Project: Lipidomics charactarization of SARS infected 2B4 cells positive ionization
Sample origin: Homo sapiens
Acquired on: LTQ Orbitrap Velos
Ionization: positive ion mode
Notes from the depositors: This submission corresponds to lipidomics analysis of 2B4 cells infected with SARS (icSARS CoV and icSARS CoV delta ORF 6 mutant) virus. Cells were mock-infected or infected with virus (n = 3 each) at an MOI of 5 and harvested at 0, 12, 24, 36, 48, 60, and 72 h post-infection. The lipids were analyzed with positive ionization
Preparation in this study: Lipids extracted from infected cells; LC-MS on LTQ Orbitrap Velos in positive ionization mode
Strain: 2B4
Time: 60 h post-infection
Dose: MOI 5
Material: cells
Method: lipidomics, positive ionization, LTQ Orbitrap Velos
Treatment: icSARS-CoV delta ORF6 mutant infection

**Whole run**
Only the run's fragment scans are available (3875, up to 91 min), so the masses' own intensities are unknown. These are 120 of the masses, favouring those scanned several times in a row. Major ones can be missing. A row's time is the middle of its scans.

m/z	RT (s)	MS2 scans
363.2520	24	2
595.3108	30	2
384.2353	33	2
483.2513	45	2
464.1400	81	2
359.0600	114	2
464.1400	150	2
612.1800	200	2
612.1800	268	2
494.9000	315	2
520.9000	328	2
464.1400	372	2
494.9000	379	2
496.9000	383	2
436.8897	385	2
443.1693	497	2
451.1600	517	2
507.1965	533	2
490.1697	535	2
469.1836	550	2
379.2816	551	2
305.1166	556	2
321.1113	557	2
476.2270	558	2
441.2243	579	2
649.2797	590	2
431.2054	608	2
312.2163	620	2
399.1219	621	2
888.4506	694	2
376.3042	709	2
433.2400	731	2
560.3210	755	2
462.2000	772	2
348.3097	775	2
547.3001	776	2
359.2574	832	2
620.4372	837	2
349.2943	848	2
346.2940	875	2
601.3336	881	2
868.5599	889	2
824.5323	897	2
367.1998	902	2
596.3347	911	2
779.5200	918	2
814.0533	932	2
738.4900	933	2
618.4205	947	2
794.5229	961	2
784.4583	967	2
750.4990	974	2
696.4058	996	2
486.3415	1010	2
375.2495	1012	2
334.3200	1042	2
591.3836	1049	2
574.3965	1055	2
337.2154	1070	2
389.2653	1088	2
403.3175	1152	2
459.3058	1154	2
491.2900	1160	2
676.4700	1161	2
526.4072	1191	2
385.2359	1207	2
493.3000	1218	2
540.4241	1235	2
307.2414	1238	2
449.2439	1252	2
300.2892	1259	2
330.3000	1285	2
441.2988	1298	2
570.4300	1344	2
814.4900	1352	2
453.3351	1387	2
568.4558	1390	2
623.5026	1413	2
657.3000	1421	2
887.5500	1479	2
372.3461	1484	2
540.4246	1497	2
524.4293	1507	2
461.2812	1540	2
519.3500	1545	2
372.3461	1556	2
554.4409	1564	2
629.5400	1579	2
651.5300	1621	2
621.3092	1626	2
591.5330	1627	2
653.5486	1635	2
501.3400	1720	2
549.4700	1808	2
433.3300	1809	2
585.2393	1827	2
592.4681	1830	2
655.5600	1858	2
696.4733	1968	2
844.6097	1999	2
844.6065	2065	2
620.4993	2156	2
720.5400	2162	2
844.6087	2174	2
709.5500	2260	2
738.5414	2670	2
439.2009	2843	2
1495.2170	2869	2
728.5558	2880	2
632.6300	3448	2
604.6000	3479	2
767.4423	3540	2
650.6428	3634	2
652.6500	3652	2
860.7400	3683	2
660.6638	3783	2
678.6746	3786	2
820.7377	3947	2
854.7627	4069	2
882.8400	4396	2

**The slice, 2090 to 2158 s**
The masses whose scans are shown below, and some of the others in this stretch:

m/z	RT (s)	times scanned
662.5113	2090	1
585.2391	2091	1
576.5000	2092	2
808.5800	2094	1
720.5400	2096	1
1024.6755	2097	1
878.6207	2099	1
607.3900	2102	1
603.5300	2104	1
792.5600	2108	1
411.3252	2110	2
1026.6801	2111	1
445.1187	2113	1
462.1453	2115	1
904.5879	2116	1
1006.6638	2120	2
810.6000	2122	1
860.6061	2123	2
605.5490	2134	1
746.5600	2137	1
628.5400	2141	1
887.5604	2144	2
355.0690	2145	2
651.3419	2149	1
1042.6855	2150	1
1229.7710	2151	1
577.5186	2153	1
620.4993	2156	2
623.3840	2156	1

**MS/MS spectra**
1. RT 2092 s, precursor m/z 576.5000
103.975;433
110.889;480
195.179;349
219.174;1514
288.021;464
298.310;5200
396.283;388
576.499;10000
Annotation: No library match. Tentative formulas, best first: C36H66NO4+, score 0.19.

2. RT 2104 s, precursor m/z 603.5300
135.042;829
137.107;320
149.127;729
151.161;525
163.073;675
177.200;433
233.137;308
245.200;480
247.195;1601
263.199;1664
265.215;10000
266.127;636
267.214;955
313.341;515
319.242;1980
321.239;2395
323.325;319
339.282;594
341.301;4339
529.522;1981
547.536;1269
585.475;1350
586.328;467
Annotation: Ion formula probably C39H71O4+. This scan alone may not settle the call.

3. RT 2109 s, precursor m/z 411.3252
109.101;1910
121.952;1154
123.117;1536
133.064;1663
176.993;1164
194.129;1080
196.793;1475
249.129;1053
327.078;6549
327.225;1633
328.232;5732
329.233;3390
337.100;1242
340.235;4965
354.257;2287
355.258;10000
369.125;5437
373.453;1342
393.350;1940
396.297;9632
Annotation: Ion formula probably C28H43O2+. This scan alone may not settle the call.

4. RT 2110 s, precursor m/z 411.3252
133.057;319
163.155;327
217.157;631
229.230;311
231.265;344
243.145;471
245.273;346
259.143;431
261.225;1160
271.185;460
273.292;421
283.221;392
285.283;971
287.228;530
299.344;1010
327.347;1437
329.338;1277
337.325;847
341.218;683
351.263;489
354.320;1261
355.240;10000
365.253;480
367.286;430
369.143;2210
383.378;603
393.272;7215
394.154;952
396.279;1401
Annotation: Ion formula probably C28H43O2+. This scan alone may not settle the call.

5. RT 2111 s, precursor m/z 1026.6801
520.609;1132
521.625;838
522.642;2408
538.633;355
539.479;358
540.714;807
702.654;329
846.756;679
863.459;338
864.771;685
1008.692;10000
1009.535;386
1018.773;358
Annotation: Ion formula probably C52H98NO18+. What was isolated is the M+2 isotope of that ion.

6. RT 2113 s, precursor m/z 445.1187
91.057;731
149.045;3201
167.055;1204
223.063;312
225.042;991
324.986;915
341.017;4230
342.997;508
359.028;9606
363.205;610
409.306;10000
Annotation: Likely siloxane background ion.

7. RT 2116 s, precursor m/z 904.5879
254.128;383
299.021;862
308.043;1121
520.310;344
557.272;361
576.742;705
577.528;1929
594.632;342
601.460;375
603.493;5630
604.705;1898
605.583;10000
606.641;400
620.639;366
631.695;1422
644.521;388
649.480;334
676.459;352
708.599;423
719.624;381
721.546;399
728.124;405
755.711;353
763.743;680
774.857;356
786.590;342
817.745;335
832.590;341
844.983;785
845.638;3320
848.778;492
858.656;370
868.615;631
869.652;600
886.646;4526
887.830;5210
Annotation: Tentatively the lipid PI 38:4 (C47H83O13P, [M+NH4]+). This scan alone may not settle the call.
Peak formulas, by exact mass:
  m/z 308.043 C14H13O6P+•
  m/z 577.528 C34H74O4P+
  m/z 603.493 C38H68O3P+
  m/z 605.583 C40H77O3+
  m/z 708.599 C39H82NO9+

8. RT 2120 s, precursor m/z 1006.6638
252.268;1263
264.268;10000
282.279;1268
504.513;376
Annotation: C52H96NO17+; most likely C52H97NO18 as [M+H-H2O]+. No structure assigned.
Structure candidates for C52H97NO18 [M+H-H2O]+, most likely first:
  CCCCCCCCCCCCCC=CC(O)C(COC1OC(CO)C(OC2OC(CO)C(OC3OC(CO)C(O)C(O)C3O)C(O)C2O)C(O)C1O)NC(=O)CCCCCCCCCCCCCCC, p=0.24
  iGb3Cer d18:1/16:0, CCCCCCCCCCCCCC=CC(O)C(COC1OC(CO)C(OC2OC(CO)C(O)C(OC3OC(CO)C(O)C(O)C3O)C2O)C(O)C1O)NC(=O)CCCCCCCCCCCCCCC, p=0.06
  CCCCCCCCCCCCCC=CC(O)C(COC1OC(COC2OC(COC3OC(CO)C(O)C(O)C3O)C(O)C(O)C2O)C(O)C(O)C1O)NC(=O)CCCCCCCCCCCCCCC, p=0.04
  none of these, p=0.66
Peak formulas, by exact mass:
  m/z 252.268 C17H34N+
  m/z 264.268 C18H34N+
  m/z 282.279 C18H36NO+

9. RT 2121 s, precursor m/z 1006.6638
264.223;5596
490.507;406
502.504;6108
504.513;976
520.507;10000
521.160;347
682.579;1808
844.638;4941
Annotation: Ion formula probably C52H96NO17+. Much of the strong signal is not assigned to this ion.

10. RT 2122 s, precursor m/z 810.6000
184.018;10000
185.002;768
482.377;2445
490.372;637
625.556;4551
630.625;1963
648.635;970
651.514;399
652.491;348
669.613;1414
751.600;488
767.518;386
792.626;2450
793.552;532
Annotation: Ion formula probably C46H85NO8P+.

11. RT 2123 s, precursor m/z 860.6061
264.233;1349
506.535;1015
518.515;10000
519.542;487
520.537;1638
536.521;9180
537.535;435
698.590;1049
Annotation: Ion formula C46H86NO13+; adduct and structure open. This scan alone may not settle the call.

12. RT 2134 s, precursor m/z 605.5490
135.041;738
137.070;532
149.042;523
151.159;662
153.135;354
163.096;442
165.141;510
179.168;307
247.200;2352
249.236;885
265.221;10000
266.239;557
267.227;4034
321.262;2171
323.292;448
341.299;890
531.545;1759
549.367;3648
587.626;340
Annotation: Ion formula probably C39H73O4+. This scan alone may not settle the call. Much of the strong signal is not assigned to this ion.

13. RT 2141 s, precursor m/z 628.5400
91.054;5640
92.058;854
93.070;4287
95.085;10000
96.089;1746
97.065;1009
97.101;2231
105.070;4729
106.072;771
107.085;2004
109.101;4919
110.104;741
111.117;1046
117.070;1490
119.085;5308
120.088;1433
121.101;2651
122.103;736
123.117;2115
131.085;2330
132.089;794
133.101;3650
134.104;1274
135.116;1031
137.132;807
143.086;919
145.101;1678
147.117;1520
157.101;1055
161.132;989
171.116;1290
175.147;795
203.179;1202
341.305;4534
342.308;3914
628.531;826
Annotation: Ion formula probably C41H71O4+.

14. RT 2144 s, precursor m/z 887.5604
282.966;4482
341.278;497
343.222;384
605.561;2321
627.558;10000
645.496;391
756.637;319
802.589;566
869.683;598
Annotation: Tentatively the lipid PI 38:4 (C47H83O13P, [M+H]+). This scan alone may not settle the call.
Peak formulas, by exact mass:
  m/z 605.561 C36H78O4P+
  m/z 627.558 C38H75O6+

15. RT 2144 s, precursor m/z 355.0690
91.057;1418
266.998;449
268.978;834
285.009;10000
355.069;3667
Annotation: Likely siloxane background ion.

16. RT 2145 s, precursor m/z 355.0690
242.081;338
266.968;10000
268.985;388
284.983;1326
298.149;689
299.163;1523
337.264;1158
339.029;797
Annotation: Likely siloxane background ion. This scan alone may not settle the call.

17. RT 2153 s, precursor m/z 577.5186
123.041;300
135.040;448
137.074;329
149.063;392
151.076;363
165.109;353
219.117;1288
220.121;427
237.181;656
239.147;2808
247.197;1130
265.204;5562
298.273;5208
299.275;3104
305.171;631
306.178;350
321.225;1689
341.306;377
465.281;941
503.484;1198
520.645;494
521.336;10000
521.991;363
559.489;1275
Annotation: Ion formula probably C37H69O4+. This scan alone may not settle the call. Much of the strong signal is not assigned to this ion.

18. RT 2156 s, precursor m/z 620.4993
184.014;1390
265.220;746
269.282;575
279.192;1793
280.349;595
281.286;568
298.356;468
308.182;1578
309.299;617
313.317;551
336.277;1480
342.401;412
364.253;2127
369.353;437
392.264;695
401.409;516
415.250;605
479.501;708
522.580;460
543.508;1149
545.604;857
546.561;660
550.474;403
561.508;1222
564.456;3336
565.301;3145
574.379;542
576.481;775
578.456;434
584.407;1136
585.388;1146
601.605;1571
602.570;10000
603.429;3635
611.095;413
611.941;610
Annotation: Ion formula C34H71NO6P+; adduct and structure open. This scan alone may not settle the call.

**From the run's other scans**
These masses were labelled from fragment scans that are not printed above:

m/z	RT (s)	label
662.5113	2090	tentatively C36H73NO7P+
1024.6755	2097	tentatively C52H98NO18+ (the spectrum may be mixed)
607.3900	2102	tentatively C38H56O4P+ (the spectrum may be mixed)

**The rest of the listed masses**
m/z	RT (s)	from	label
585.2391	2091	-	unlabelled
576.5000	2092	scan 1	unlabelled
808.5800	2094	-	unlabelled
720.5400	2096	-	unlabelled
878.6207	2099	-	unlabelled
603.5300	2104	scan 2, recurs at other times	tentatively C39H71O4+ (perhaps background, or a peak's tail)
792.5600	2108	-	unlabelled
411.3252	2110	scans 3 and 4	tentatively C28H43O2+
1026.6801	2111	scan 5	perhaps an isotope peak of C52H98NO18+
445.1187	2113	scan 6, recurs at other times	probably a siloxane background ion (perhaps background, or a peak's tail)
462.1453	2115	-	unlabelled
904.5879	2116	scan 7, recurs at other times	tentatively PI 38:4, C47H83O13P [M+NH4]+ (perhaps background, or a peak's tail)
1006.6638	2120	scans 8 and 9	probably C52H97NO18 [M+H-H2O]+
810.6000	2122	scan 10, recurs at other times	tentatively C46H85NO8P+ (perhaps background, or a peak's tail)
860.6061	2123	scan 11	probably C46H86NO13+
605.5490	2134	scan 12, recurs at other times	tentatively C39H73O4+ (the spectrum may be mixed) (perhaps background, or a peak's tail)
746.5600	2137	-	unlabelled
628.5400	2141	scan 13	perhaps an isotope peak of C41H71O4+
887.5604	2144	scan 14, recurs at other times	tentatively PI 38:4, C47H83O13P [M+H]+ (perhaps background, or a peak's tail)
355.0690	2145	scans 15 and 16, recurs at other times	probably a siloxane background ion (perhaps background, or a peak's tail)
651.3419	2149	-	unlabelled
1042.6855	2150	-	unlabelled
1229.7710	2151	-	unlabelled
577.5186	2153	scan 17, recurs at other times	tentatively C37H69O4+ (the spectrum may be mixed) (perhaps background, or a peak's tail)
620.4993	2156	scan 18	probably C34H71NO6P+
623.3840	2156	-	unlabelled